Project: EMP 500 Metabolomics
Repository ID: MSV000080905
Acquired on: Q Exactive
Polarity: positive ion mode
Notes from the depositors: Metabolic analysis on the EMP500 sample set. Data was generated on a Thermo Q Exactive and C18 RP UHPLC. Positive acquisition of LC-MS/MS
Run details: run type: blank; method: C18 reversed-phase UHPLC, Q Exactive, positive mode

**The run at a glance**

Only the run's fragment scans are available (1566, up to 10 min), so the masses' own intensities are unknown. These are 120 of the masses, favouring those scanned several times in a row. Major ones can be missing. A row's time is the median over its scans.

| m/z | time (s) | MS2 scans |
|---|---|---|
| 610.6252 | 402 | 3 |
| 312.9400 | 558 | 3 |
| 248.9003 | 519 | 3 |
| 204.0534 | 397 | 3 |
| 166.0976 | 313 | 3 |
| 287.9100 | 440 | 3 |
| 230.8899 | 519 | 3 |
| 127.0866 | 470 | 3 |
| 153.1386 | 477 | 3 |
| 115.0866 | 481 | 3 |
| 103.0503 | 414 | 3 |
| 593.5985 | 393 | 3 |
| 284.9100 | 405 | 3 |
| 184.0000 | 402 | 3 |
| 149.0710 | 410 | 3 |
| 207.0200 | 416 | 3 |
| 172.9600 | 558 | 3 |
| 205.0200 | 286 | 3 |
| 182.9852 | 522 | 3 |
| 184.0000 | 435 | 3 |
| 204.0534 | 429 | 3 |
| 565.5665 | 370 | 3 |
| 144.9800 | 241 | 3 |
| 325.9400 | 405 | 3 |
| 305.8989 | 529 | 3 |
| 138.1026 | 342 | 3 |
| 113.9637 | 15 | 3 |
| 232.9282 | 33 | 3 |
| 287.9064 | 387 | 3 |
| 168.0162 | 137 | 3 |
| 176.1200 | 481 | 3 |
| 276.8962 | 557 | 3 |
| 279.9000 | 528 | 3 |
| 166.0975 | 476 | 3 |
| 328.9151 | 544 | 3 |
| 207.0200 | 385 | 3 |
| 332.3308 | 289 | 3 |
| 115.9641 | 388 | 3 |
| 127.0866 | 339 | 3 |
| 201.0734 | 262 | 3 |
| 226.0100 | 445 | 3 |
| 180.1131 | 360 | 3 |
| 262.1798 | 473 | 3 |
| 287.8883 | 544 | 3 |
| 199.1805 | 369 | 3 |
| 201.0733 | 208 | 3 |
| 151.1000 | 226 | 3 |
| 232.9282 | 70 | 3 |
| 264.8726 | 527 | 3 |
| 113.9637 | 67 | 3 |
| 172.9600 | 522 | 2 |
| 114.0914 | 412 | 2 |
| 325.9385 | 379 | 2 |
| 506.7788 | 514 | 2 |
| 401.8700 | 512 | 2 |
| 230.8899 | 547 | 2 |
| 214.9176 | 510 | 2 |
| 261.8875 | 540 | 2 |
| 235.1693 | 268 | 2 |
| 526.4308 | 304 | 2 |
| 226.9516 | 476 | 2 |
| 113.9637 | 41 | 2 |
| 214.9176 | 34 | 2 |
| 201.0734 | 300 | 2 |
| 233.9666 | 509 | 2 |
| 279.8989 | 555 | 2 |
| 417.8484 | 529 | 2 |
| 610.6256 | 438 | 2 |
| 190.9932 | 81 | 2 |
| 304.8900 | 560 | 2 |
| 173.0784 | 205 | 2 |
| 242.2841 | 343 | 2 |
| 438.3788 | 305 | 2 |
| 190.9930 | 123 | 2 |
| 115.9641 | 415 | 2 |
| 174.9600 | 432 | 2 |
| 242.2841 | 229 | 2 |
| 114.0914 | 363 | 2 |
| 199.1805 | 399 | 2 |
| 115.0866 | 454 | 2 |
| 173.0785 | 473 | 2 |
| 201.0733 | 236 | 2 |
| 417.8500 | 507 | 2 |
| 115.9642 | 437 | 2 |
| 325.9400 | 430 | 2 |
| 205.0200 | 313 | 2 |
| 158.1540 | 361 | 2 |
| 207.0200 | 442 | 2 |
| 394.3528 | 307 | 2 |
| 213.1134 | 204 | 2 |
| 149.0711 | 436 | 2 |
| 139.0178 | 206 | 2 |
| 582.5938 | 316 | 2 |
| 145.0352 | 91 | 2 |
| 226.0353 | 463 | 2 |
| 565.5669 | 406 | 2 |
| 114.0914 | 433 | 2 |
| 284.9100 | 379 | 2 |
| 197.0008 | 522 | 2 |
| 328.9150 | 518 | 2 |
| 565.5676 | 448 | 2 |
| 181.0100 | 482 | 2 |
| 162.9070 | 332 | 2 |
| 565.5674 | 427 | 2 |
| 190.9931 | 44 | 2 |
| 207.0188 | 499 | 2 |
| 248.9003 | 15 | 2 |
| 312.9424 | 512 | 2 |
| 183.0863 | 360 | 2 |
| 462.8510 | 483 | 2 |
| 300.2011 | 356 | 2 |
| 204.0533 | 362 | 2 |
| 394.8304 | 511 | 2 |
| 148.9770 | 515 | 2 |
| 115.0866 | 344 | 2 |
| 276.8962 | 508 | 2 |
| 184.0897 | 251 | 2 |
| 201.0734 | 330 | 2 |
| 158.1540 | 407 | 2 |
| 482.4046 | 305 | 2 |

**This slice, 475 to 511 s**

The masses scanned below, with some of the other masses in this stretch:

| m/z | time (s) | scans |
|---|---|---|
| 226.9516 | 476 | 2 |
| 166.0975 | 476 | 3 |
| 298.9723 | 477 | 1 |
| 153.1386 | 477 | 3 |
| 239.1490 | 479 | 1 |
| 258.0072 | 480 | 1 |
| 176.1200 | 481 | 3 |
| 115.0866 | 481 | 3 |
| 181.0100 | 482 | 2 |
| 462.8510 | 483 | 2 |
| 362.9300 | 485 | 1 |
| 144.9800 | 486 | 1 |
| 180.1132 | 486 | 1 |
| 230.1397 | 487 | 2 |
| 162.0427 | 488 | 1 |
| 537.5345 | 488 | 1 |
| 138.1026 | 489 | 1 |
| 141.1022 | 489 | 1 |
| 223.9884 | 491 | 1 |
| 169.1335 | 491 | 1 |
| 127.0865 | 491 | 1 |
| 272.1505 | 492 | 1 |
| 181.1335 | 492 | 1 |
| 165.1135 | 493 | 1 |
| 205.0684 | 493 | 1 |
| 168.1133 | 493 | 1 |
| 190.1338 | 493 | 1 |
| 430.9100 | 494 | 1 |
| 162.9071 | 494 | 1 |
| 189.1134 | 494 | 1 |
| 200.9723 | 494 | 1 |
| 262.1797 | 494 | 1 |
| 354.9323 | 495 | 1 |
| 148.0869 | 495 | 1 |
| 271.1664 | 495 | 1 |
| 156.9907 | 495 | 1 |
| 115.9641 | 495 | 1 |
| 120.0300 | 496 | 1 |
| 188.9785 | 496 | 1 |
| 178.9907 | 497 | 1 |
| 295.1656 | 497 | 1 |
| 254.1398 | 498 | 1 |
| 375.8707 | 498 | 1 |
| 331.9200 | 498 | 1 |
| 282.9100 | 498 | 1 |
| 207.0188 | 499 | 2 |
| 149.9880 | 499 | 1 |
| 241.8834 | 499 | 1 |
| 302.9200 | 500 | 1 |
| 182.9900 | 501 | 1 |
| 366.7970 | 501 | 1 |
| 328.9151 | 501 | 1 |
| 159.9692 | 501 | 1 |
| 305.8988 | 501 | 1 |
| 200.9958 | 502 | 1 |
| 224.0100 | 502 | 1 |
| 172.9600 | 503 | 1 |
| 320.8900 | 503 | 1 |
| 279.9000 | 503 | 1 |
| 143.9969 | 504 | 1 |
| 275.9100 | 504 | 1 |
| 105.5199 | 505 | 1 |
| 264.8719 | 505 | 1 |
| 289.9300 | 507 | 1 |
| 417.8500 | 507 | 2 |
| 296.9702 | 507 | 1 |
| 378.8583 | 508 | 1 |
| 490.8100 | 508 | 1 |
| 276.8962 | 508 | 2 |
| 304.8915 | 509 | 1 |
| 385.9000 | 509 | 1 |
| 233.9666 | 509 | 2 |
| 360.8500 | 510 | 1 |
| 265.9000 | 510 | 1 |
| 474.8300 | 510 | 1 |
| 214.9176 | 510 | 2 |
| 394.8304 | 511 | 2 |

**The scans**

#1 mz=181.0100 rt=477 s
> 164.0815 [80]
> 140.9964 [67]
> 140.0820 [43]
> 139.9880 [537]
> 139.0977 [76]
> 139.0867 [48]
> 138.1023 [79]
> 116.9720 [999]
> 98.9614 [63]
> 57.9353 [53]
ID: No confident match or formula.

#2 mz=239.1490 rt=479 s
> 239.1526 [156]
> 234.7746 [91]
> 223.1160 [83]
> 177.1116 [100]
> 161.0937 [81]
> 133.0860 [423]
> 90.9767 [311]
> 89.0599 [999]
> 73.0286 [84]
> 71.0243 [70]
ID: Likely pentaethylene glycol, OCCOCCOCCOCCOCCO (C10H22O6, [M+H]+). Class: Organooxygen compounds.
Ranked candidates for C10H22O6 [M+H]+: pentaethylene glycol, OCCOCCOCCOCCOCCO 86% | none of these 14%
Fragment ions: 73.0286: C3H5O2+ | 89.0599: C4H9O2+ (piece *CCOCCO) | 133.0860: C6H13O3+ (piece *CCOCCOCCO) | 177.1116: C8H17O4+ (piece *CCOCCOCCOCCO)

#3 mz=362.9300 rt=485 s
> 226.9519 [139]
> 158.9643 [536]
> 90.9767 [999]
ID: Likely salt cluster ion.

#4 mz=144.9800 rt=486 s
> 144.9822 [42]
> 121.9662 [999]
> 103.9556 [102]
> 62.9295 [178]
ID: Likely inorganic or metal-containing ion. A better scan would help confirm this.

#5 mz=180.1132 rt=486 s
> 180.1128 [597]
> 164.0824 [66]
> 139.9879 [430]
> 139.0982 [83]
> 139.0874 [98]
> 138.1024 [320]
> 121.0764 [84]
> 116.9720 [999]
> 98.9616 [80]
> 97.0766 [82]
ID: Likely formula C9H13N3O ([M+H]+, ion C9H14N3O+).

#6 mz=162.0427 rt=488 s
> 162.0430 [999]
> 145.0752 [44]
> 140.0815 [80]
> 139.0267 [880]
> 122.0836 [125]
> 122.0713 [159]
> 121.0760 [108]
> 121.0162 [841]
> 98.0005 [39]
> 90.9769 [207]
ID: Unassigned.

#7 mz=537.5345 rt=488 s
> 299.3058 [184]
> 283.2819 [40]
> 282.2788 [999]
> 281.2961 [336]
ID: Tentatively N-[2-(hexadecanoylamino)ethyl]hexadecanamide, CCCCCCCCCCCCCCCC(=O)NCCNC(=O)CCCCCCCCCCCCCCC or a related isomer (C34H68N2O2, [M+H]+). Class: Fatty Acyls.
Fragment ions: 281.2961: C18H37N2+ | 282.2788: C18H36NO+ | 299.3058: C18H39N2O+

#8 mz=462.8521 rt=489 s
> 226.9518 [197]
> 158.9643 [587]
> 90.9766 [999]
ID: Likely salt cluster ion: C4H8O10Cl2Na6K+.

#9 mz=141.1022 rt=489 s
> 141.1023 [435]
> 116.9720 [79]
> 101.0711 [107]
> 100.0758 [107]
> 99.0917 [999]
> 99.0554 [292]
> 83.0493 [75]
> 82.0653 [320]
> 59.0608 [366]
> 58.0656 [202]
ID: Likely formula C7H12N2O ([M+H]+, ion C7H13N2O+).
Fragment ions: 58.0656: C3H8N+ | 59.0608: C2H7N2+ | 82.0653: C5H8N+ | 83.0493: C5H7O+ | 99.0554: C4H7N2O+ | 99.0917: C5H11N2+ | 100.0758: C5H10NO+ | 101.0711: C4H9N2O+ | 141.1023: precursor

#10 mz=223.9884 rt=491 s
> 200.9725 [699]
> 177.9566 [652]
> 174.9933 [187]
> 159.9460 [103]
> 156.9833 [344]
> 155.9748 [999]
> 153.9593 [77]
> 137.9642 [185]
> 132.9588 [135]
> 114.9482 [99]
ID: Likely inorganic or metal-containing ion.

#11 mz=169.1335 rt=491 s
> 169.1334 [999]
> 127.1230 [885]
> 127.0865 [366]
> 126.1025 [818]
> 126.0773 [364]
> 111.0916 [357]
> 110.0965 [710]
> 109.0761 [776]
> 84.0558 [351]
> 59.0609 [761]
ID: Likely formula C9H16N2O ([M+H]+, ion C9H17N2O+).
Fragment ions: 59.0609: C2H7N2+ | 109.0761: C6H9N2+ | 110.0965: C7H12N+ | 111.0916: C6H11N2+ | 127.0865: C6H11N2O+ | 127.1230: C7H15N2+ | 169.1334: precursor

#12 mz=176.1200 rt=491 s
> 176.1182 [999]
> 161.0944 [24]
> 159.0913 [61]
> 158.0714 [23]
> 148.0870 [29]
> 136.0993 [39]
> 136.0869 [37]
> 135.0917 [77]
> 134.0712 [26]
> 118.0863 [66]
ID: Ion formula probably C10H14N3+.
Fragment ions: 134.0712: C7H8N3+ | 135.0917: C8H11N2+ | 136.0869: C7H10N3+ | 136.0993: C8H12N2+• | 148.0870: C8H10N3+ | 159.0913: C10H11N2+ | 161.0944: C9H11N3+• | 176.1182: precursor

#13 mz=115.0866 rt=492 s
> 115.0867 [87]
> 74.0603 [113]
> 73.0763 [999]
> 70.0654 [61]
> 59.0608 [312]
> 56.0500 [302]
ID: Likely formula C5H10N2O ([M+H]+, ion C5H11N2O+).
Ranked candidates for C5H10N2O [M+H]+: N-(1-aminopropylidene)acetamide, CCC(N)=NC(C)=O 10% | N-ethanimidoyl-N-methylacetamide, CC(=N)N(C)C(C)=O 5% | none of these 85%
Fragment ions: 56.0500: C3H6N+ | 59.0608: C2H7N2+ | 70.0654: C4H8N+ | 73.0763: C3H9N2+ | 74.0603: C3H8NO+ | 115.0867: precursor

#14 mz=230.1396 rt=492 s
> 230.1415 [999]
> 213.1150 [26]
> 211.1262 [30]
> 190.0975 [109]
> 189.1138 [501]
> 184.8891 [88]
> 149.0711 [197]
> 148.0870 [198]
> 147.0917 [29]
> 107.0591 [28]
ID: Ion formula probably C12H16N5+. Class: Diazines. A better scan would help confirm this.
Fragment ions: 147.0917: C9H11N2+ | 148.0870: C8H10N3+ | 189.1138: C10H13N4+ | 230.1415: precursor

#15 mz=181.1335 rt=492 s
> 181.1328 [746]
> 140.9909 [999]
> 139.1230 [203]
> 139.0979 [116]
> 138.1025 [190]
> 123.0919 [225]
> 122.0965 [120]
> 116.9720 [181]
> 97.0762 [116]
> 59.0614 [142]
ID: Ion formula probably C10H17N2O+.

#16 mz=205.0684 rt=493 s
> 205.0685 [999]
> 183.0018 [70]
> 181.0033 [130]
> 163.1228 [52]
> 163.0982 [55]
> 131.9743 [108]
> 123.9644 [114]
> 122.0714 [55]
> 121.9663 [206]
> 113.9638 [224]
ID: Low-mass fragments fit 122.0714 C6H8N3+.

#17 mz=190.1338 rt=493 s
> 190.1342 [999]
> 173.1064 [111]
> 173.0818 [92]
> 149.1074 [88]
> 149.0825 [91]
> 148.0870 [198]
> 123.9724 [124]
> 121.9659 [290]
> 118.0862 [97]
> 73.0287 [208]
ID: Ion formula probably C11H16N3+. The call may need more than this one scan.

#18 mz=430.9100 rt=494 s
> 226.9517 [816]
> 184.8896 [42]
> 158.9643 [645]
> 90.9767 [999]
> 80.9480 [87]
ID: Likely salt cluster ion.

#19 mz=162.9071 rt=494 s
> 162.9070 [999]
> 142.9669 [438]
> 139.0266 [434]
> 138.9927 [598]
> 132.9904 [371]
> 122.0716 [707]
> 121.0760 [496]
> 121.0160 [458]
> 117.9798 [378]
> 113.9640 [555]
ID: Likely inorganic or metal-containing ion. A better scan would help confirm this.

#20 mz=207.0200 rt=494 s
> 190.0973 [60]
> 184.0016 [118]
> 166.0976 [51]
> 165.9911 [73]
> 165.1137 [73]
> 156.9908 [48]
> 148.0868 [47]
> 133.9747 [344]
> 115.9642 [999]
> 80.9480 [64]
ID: Likely inorganic or metal-containing ion. A better scan would help confirm this.

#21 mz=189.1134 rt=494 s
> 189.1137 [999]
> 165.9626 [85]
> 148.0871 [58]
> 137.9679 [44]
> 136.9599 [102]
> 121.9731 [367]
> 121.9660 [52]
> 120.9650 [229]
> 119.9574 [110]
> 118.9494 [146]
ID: Ion formula C10H13N4+; adduct and structure open. A better scan would help confirm this.

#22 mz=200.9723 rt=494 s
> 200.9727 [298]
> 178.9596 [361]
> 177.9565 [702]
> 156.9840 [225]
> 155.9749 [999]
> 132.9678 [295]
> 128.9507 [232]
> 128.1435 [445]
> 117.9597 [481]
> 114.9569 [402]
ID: Likely inorganic or metal-containing ion.

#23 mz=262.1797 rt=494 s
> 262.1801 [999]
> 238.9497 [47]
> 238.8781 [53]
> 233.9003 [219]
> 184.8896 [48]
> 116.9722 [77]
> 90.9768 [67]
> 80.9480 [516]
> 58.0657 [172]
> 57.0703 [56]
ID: Ion formula probably C16H24NO2+. A better scan would help confirm this.

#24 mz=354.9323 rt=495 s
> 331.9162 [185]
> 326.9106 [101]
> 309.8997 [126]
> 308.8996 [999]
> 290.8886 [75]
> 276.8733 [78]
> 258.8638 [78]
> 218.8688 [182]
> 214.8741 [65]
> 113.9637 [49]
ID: Likely inorganic or metal-containing ion.

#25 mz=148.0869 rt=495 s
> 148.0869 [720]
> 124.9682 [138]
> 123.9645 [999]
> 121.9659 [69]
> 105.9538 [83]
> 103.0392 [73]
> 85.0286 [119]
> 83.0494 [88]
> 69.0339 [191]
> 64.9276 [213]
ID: Ion formula probably C8H10N3+. The call may need more than this one scan. Much of the strong signal is not assigned to this ion.

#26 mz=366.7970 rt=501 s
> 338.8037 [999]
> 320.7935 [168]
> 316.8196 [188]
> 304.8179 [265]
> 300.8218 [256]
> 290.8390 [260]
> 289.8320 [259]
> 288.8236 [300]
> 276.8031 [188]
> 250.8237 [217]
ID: Likely inorganic or metal-containing ion.

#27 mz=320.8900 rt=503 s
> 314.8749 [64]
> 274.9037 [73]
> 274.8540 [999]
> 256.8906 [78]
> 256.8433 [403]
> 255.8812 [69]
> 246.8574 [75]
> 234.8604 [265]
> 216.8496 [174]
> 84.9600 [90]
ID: Likely inorganic or metal-containing ion.

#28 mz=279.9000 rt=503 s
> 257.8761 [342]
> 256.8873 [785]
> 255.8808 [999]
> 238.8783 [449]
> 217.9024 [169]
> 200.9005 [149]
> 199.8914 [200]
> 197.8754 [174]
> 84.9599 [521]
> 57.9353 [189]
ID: Likely inorganic or metal-containing ion.

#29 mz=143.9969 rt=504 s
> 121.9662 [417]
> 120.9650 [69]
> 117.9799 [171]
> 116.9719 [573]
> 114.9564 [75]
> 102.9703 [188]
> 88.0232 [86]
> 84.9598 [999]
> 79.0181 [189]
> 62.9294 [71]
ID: Likely inorganic or metal-containing ion.

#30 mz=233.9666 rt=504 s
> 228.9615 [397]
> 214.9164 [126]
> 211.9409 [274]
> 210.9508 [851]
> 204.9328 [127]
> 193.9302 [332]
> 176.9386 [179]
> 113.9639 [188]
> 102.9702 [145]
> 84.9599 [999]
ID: Likely inorganic or metal-containing ion.

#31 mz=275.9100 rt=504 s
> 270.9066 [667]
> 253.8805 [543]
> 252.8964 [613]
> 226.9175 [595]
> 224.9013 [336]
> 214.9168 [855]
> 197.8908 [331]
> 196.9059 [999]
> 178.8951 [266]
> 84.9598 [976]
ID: Likely inorganic or metal-containing ion.

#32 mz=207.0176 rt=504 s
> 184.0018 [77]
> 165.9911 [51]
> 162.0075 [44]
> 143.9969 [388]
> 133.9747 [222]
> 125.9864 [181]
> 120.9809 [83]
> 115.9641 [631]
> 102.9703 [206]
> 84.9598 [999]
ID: Likely inorganic or metal-containing ion.

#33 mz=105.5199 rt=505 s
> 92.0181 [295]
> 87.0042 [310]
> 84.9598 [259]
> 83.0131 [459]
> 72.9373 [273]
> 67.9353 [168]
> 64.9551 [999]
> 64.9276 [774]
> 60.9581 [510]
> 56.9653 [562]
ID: Unassigned.

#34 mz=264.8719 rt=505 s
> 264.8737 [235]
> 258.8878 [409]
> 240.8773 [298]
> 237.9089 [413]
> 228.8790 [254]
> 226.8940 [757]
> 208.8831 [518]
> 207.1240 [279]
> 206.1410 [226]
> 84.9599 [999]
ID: Likely inorganic or metal-containing ion.

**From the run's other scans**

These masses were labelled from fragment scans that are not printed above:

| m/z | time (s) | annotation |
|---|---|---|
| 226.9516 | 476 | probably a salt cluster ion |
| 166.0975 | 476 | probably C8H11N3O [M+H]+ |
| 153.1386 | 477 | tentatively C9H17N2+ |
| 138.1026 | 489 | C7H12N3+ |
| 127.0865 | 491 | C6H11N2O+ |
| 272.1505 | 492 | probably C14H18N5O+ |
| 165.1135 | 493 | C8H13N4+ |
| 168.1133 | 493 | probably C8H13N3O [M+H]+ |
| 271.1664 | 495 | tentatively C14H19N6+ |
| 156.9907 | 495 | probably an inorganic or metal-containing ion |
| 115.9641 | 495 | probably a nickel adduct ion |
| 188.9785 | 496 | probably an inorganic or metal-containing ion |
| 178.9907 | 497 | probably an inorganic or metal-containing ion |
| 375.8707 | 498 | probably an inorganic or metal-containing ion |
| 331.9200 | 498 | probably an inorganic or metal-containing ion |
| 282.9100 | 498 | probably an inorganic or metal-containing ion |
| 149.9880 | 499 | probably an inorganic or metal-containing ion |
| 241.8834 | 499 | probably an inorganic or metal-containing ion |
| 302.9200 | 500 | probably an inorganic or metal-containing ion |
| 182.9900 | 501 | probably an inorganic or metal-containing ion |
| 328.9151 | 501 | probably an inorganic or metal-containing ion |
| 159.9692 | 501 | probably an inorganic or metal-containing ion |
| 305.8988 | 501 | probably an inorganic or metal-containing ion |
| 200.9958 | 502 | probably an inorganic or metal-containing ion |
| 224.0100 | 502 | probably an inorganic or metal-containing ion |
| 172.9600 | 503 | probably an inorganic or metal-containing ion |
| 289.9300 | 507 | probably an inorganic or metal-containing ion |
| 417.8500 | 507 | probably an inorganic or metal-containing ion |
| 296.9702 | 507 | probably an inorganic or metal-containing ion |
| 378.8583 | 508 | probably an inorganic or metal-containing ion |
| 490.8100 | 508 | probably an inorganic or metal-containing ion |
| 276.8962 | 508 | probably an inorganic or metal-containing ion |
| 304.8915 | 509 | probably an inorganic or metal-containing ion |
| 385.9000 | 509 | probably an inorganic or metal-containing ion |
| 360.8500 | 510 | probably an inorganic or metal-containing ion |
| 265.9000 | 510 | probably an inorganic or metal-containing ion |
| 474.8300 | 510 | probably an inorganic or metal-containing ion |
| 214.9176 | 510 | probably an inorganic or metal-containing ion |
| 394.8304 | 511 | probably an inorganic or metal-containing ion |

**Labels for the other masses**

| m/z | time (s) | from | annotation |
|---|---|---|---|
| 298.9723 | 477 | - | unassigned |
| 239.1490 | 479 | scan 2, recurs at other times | likely pentaethylene glycol, C10H22O6 [M+H]+, usually a lab contaminant (perhaps background, or a peak's tail) |
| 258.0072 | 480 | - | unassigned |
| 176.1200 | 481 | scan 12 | tentatively C10H14N3+ |
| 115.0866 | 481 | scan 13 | probably C5H10N2O [M+H]+ |
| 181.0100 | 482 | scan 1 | unassigned |
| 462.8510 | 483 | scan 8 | probably a salt cluster ion |
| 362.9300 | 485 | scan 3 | probably a salt cluster ion |
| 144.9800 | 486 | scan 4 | probably an inorganic or metal-containing ion |
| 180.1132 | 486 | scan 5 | probably C9H13N3O [M+H]+ |
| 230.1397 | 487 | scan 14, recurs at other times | tentatively C12H16N5+ (perhaps background, or a peak's tail) |
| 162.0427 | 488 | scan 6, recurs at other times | unassigned (perhaps background, or a peak's tail) |
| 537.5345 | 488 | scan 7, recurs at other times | tentatively N-[2-(hexadecanoylamino)ethyl]hexadecanamide or an isomer, C34H68N2O2 [M+H]+, usually a lab contaminant (perhaps background, or a peak's tail) |
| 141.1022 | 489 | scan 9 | probably C7H12N2O [M+H]+ |
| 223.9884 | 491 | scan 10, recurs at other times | probably an inorganic or metal-containing ion (perhaps background, or a peak's tail) |
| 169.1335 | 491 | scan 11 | probably C9H16N2O [M+H]+ |
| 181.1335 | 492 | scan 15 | tentatively C10H17N2O+ |
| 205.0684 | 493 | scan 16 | unassigned |
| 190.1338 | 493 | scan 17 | tentatively C11H16N3+ |
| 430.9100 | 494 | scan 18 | probably a salt cluster ion |
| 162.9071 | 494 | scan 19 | probably an inorganic or metal-containing ion |
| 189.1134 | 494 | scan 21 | probably C10H13N4+ |
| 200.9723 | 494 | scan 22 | probably an inorganic or metal-containing ion |
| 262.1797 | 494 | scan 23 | tentatively C16H24NO2+ |
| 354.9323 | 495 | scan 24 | probably an inorganic or metal-containing ion |
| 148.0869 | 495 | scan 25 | tentatively C8H10N3+ (the spectrum may be mixed) |
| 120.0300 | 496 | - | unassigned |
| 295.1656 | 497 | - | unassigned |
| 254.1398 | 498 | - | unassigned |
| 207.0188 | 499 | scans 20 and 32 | probably an inorganic or metal-containing ion |
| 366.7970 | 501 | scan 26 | probably an inorganic or metal-containing ion |
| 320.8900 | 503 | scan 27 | probably an inorganic or metal-containing ion |
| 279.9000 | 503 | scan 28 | probably an inorganic or metal-containing ion |
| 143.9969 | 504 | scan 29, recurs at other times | probably an inorganic or metal-containing ion (perhaps background, or a peak's tail) |
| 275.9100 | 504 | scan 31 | probably an inorganic or metal-containing ion |
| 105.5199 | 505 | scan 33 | unassigned |
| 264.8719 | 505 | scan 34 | probably an inorganic or metal-containing ion |
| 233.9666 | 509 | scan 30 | probably an inorganic or metal-containing ion |